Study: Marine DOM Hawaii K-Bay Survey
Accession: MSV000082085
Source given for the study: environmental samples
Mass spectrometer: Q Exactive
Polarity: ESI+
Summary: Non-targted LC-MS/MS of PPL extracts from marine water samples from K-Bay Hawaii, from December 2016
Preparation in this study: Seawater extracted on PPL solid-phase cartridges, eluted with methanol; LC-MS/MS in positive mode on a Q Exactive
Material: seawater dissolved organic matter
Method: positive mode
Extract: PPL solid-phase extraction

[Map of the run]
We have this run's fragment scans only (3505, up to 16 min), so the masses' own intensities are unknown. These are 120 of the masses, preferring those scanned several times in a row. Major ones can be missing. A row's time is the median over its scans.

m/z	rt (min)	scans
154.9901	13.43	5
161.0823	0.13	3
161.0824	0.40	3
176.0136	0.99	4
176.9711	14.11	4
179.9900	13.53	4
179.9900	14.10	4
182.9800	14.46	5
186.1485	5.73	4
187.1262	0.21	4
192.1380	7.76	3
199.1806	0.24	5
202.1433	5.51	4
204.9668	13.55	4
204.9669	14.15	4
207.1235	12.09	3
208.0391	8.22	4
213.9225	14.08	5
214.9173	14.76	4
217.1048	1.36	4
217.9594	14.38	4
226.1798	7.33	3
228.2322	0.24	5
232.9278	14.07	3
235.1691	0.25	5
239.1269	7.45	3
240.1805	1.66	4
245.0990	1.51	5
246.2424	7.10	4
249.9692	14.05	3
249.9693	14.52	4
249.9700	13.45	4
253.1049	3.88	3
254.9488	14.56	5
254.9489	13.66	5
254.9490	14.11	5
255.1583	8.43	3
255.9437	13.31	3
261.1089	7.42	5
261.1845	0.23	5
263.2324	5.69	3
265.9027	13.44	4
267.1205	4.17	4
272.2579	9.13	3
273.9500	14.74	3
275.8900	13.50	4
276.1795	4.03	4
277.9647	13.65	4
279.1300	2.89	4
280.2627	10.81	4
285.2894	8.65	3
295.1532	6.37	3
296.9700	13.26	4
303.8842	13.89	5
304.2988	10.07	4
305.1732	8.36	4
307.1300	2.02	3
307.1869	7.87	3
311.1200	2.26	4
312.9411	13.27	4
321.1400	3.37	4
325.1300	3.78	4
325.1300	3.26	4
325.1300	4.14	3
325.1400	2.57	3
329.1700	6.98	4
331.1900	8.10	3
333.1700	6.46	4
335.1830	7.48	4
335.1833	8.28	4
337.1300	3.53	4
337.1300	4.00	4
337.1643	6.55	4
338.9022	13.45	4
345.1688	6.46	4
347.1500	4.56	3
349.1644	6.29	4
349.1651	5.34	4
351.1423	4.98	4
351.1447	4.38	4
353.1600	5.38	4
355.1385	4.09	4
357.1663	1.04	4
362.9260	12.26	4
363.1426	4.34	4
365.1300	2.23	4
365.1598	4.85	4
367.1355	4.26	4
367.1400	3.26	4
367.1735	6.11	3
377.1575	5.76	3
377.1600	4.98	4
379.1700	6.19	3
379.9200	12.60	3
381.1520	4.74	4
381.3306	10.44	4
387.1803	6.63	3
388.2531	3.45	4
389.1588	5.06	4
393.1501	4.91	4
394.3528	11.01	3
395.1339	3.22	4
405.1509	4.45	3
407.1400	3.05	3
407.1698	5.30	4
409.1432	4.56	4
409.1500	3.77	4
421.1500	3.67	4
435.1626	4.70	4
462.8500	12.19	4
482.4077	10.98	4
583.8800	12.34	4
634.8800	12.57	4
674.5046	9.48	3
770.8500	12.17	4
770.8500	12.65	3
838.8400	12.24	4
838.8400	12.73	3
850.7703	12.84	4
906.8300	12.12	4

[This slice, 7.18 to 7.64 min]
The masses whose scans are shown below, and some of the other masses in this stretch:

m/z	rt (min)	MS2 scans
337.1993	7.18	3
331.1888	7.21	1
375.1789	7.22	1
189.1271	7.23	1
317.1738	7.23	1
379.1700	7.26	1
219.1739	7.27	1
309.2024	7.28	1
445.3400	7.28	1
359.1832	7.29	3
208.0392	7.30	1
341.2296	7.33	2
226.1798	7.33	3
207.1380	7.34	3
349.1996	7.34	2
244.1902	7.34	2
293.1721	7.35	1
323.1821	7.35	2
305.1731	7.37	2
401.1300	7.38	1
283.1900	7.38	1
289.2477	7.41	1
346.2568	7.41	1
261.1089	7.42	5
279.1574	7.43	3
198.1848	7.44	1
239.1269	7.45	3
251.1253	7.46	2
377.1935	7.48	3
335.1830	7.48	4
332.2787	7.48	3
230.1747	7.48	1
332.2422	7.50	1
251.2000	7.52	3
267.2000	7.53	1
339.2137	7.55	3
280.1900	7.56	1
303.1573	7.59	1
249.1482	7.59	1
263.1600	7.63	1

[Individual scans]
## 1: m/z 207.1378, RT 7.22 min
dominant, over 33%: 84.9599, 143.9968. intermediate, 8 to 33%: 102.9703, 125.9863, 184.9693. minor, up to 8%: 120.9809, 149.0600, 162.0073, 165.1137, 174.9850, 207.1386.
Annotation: Best ion formula, uncertain: C13H19O2+. This scan alone may not settle the call. Some main peaks are unassigned, so the spectrum may be mixed.

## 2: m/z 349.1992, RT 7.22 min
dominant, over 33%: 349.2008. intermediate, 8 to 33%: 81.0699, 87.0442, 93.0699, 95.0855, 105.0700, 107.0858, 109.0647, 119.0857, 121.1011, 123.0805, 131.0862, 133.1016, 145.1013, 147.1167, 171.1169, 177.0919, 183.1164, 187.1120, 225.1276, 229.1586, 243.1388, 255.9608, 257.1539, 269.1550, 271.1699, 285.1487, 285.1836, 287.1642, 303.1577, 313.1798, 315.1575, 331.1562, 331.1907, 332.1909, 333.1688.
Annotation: Ion formula C20H29O5+; adduct and structure open. (p = 0.96).
Peak assignments: 81.0699 = C6H9+; 87.0442 = C4H7O2+; 93.0699 = C7H9+; 95.0855 = C7H11+; 105.0700 = C8H9+; 107.0858 = C8H11+; 109.0647 = C7H9O+; 119.0857 = C9H11+; 121.1011 = C9H13+; 123.0805 = C8H11O+; 131.0862 = C10H11+; 133.1016 = C10H13+; 145.1013 = C11H13+; 147.1167 = C11H15+; 171.1169 = C13H15+; 177.0919 = C11H13O2+; 183.1164 = C14H15+; 187.1120 = C13H15O+; 229.1586 = C16H21O+; 243.1388 = C16H19O2+; 257.1539 = C17H21O2+ (loss of C3H8O3); 269.1550 = C18H21O2+; 271.1699 = C18H23O2+ (loss of C2H6O3); 285.1487 = C18H21O3+; 285.1836 = C19H25O2+ (loss of CH2O2 + H2O); 287.1642 = C18H23O3+ (loss of C2H6O2); 303.1577 = C18H23O4+ (loss of C2H6O); 313.1798 = C20H25O3+ (loss of 2 H2O); 315.1575 = C19H23O4+; 331.1907 = C20H27O4+ (loss of H2O); 333.1688 = C19H25O5+ (loss of CH4); 349.2008 = C20H29O5+ (precursor)

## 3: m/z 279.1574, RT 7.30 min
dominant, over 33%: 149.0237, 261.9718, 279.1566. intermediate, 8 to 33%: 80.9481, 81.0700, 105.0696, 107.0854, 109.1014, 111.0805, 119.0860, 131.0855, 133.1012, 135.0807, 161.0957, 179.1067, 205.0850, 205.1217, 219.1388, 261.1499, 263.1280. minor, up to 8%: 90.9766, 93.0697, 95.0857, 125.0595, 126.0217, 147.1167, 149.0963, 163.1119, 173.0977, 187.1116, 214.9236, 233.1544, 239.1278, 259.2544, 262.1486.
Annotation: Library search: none. Formula: undetermined. Losses from the precursor: C5H8O4 to 147.1167, C6H10O4 to 133.1012. Small ions: 147.1167 C11H15+, 133.1012 C10H13+, 131.0855 C10H11+, 109.1014 C8H13+, 107.0854 C8H11+, 105.0696 C8H9+, 95.0857 C7H11+, 93.0697 C7H9+, 81.0700 C6H9+.

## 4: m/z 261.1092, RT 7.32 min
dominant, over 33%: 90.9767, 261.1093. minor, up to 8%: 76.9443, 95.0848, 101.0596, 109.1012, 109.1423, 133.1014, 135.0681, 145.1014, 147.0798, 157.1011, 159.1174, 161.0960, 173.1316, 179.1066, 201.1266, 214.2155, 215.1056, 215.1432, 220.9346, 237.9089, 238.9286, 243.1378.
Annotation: Best ion formula, uncertain: C13H18NaO4+. This ion alone may not settle the call.

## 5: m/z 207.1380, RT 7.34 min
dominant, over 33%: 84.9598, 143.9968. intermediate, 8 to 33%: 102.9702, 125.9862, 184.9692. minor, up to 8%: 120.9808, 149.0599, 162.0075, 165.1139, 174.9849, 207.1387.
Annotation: Ion formula C13H19O2+; adduct and structure open. This scan alone may not settle the call. Some main peaks are unassigned, so the spectrum may be mixed.

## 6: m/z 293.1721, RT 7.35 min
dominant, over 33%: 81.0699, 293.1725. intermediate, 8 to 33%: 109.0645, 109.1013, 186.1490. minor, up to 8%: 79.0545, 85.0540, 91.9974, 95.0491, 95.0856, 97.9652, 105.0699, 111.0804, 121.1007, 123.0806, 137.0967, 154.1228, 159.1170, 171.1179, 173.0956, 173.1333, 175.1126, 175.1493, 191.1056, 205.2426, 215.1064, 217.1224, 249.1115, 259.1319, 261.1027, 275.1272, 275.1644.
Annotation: Best ion formula, uncertain: C15H26NaO4+. (p = 0.60).
Peak assignments: 79.0545 = C6H7+; 81.0699 = C6H9+; 95.0491 = C6H7O+; 95.0856 = C7H11+; 105.0699 = C8H9+; 109.0645 = C7H9O+; 109.1013 = C8H13+; 111.0804 = C7H11O+; 121.1007 = C9H13+; 123.0806 = C8H11O+; 137.0967 = C9H13O+; 159.1170 = C12H15+; 171.1179 = C13H15+; 173.0956 = C12H13O+; 173.1333 = C13H17+; 175.1126 = C12H15O+; 175.1493 = C13H19+; 249.1115 = C12H18NaO4+ (loss of C3H8); 293.1725 = C15H26NaO4+ (precursor)

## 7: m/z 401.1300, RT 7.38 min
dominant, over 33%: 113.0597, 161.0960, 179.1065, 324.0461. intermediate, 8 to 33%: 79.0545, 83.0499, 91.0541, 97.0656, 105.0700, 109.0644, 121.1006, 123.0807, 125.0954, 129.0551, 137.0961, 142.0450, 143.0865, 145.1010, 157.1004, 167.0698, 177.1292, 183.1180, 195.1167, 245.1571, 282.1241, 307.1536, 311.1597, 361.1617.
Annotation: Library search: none. Ranked ion formulas (unconfirmed): C15H21N4O9+, score 0.21; C17H26N2O5PS+, score 0.09. Small ions: 145.1010 C11H13+, 143.0865 C11H11+, 129.0551 C6H9O3+, 105.0700 C8H9+, 97.0656 C6H9O+, 91.0541 C7H7+, 83.0499 C5H7O+, 79.0545 C6H7+. Often a marker: 91.0541 (benzyl or tropylium); isomers are possible.

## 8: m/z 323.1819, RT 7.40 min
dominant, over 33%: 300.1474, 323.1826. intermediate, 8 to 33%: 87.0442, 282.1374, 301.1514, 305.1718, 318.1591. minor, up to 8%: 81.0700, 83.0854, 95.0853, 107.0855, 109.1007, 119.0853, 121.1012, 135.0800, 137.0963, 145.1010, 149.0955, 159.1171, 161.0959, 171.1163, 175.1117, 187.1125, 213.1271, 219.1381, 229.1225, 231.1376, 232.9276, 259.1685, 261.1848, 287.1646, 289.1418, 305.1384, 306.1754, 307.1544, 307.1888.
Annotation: Ion formula C16H28NaO5+; adduct and structure open. This ion alone may not settle the call.

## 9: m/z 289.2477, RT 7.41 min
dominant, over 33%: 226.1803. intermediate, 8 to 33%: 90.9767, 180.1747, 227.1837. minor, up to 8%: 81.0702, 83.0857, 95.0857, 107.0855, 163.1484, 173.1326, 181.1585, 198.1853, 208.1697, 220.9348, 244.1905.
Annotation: Best ion formula, uncertain: C15H33N2O3+. (p = 0.61).
Peak assignments: 163.1484 = C12H19+; 180.1747 = C12H22N+; 226.1803 = C13H24NO2+; 244.1905 = C13H26NO3+ (loss of C2H7N)

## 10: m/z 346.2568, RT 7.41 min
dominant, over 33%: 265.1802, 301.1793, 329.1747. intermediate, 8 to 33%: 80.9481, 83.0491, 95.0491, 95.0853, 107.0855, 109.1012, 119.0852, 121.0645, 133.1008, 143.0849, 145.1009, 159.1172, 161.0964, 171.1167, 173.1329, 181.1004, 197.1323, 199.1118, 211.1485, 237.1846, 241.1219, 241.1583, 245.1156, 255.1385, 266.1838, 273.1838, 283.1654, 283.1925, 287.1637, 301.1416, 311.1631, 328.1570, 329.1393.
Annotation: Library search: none. Formula: undetermined. Small ions: 173.1329 C13H17+, 171.1167 C13H15+, 159.1172 C12H15+, 145.1009 C11H13+, 133.1008 C10H13+, 119.0852 C9H11+, 109.1012 C8H13+, 107.0855 C8H11+, 95.0853 C7H11+.

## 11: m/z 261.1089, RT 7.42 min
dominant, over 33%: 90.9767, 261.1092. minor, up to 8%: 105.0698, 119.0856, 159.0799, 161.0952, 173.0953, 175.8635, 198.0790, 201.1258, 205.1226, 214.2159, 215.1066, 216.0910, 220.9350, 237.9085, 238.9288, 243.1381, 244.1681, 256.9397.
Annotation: Best ion formula, uncertain: C13H18NaO4+. This ion alone may not settle the call.

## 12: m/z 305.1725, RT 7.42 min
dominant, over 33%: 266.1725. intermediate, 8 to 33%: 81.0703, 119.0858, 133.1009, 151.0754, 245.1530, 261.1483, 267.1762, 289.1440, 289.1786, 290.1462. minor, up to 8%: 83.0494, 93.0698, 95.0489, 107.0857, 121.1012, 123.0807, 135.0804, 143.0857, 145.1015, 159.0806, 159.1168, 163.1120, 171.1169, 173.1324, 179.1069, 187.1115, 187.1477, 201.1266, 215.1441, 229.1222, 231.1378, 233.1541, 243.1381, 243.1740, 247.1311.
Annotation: Best ion formula, uncertain: C18H25O4+. This scan alone may not settle the call. Some main peaks are unassigned, so the spectrum may be mixed.

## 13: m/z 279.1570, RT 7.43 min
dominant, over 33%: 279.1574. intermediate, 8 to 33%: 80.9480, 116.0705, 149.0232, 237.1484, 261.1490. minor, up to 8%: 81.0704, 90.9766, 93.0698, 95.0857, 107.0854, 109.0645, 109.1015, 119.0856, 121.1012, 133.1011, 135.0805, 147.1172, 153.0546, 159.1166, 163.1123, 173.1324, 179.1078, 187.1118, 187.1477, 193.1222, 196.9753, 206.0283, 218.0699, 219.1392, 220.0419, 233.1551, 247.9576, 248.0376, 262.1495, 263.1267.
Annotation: Best ion formula, uncertain: C16H23O4+. This scan alone may not settle the call. (p = 0.76).
Peak assignments: 81.0704 = C6H9+; 93.0698 = C7H9+; 95.0857 = C7H11+; 107.0854 = C8H11+; 109.0645 = C7H9O+; 109.1015 = C8H13+; 119.0856 = C9H11+; 121.1012 = C9H13+; 133.1011 = C10H13+; 135.0805 = C9H11O+; 147.1172 = C11H15+; 149.0232 = C8H5O3+; 153.0546 = C8H9O3+; 159.1166 = C12H15+; 163.1123 = C11H15O+; 173.1324 = C13H17+; 179.1078 = C11H15O2+; 187.1118 = C13H15O+ (loss of C3H8O3); 187.1477 = C14H19+ (loss of C2H4O4); 193.1222 = C12H17O2+ (loss of C4H6O2); 219.1392 = C14H19O2+ (loss of C2H4O2); 233.1551 = C15H21O2+ (loss of CH2O2); 237.1484 = C14H21O3+ (loss of C2H2O); 261.1490 = C16H21O3+ (loss of H2O); 263.1267 = C15H19O4+ (loss of CH4); 279.1574 = C16H23O4+ (precursor)

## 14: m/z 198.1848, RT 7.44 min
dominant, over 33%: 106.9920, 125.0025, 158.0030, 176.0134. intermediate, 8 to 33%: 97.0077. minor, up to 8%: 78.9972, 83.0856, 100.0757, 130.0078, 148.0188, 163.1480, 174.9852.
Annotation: Ion formula C12H24NO+; adduct and structure open. This scan alone may not settle the call. Some main peaks are unassigned, so the spectrum may be mixed.

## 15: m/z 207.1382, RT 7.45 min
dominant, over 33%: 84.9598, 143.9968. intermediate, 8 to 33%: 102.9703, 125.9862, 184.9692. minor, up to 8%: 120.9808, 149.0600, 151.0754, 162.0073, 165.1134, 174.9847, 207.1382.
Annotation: Best ion formula, uncertain: C13H19O2+. This scan alone may not settle the call. Some main peaks are unassigned, so the spectrum may be mixed.

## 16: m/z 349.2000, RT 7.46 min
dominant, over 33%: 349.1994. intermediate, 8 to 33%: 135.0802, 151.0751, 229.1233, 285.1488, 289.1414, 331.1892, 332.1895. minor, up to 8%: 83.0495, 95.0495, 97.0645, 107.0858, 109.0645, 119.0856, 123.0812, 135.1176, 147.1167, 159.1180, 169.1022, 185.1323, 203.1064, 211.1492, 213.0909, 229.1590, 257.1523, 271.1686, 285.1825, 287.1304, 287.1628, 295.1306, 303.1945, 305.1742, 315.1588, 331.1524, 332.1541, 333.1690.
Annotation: Likely formula C20H28O5 ([M+H]+, ion C20H29O5+). (p = 0.84).
Peak assignments: 83.0495 = C5H7O+; 95.0495 = C6H7O+; 97.0645 = C6H9O+; 107.0858 = C8H11+; 109.0645 = C7H9O+; 119.0856 = C9H11+; 123.0812 = C8H11O+; 135.0802 = C9H11O+; 135.1176 = C10H15+; 147.1167 = C11H15+; 151.0751 = C9H11O2+; 159.1180 = C12H15+; 169.1022 = C13H13+; 185.1323 = C14H17+; 203.1064 = C13H15O2+; 211.1492 = C16H19+; 229.1233 = C15H17O2+; 229.1590 = C16H21O+; 257.1523 = C17H21O2+ (loss of C3H8O3); 271.1686 = C18H23O2+ (loss of C2H6O3); 285.1488 = C18H21O3+; 287.1628 = C18H23O3+ (loss of C2H6O2); 289.1414 = C17H21O4+ (loss of C3H8O); 303.1945 = C19H27O3+ (loss of CH2O2); 305.1742 = C18H25O4+ (loss of C2H4O); 315.1588 = C19H23O4+; 331.1892 = C20H27O4+ (loss of H2O); 333.1690 = C19H25O5+ (loss of CH4); 349.1994 = C20H29O5+ (precursor)

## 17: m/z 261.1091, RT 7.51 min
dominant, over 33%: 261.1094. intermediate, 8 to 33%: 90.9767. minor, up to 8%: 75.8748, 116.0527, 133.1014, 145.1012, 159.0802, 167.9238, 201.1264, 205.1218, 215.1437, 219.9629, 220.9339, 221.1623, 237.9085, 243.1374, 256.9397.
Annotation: Ion formula C13H18NaO4+; adduct and structure open. This ion alone may not settle the call.

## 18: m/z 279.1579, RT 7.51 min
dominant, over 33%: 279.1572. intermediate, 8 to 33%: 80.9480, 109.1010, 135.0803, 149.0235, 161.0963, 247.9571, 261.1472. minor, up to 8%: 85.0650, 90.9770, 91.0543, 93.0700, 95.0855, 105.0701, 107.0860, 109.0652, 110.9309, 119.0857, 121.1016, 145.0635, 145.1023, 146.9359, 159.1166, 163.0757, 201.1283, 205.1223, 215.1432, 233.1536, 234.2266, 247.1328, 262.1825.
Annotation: Best ion formula, uncertain: C16H23O4+. (p = 0.82).
Peak assignments: 85.0650 = C5H9O+; 91.0543 = C7H7+; 93.0700 = C7H9+; 95.0855 = C7H11+; 105.0701 = C8H9+; 107.0860 = C8H11+; 109.0652 = C7H9O+; 109.1010 = C8H13+; 119.0857 = C9H11+; 121.1016 = C9H13+; 135.0803 = C9H11O+; 145.1023 = C11H13+; 149.0235 = C8H5O3+; 159.1166 = C12H15+; 161.0963 = C11H13O+; 163.0757 = C10H11O2+; 201.1283 = C14H17O+ (loss of C2H6O3); 205.1223 = C13H17O2+ (loss of C3H6O2); 215.1432 = C15H19O+ (loss of CH2O2 + H2O); 233.1536 = C15H21O2+ (loss of CH2O2); 247.1328 = C15H19O3+ (loss of CH4O); 261.1472 = C16H21O3+ (loss of H2O); 279.1572 = C16H23O4+ (precursor)

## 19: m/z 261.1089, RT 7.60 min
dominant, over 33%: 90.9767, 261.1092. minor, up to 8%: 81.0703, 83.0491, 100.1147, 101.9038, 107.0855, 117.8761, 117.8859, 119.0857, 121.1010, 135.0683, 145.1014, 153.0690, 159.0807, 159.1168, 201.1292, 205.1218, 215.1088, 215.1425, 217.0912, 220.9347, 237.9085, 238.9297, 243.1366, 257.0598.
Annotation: Ion formula C13H18NaO4+; adduct and structure open. This ion alone may not settle the call.

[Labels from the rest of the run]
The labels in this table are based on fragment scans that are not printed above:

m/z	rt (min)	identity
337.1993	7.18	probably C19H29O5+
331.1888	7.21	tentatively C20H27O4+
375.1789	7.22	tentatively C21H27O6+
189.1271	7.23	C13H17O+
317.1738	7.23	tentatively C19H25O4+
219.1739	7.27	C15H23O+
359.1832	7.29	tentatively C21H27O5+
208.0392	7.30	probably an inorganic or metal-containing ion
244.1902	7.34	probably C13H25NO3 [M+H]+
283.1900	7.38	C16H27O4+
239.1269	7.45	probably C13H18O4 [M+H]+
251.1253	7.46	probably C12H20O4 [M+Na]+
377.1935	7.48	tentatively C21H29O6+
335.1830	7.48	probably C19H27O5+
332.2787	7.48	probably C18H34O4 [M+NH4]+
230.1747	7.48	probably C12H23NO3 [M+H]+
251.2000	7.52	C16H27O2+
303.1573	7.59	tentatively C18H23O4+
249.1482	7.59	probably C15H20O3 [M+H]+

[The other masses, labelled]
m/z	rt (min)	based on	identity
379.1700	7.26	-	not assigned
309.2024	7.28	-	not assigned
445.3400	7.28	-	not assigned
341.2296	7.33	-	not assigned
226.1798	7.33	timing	probably [M+H-H2O]+ of the molecule that gives 244.1902 (C13H25NO3)
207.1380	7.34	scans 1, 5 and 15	tentatively C13H19O2+ (the spectrum may be mixed)
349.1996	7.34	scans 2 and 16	probably C20H28O5 [M+H]+
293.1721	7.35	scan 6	tentatively C15H26NaO4+
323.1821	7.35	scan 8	probably C16H28NaO5+
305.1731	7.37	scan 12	tentatively C18H25O4+ (the spectrum may be mixed)
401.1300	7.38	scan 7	not assigned
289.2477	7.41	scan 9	tentatively C15H33N2O3+
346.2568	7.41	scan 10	not assigned
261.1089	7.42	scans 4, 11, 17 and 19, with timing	probably [M+Na]+ of the molecule that gives 239.1269 (C13H18O4)
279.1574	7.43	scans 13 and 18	tentatively C16H23O4+
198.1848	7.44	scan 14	probably C12H24NO+ (the spectrum may be mixed)
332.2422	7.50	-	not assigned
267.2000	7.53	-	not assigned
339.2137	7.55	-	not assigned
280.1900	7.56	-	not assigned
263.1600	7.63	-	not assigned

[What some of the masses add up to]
- At 7.34 min, 2 masses probably come from one molecule, C13H25NO3: 244.1902 [M+H]+ and 226.1798 [M+H-H2O]+.
- At 7.45 min, 2 masses probably come from one molecule, C13H18O4: 239.1269 [M+H]+ and 261.1089 [M+Na]+.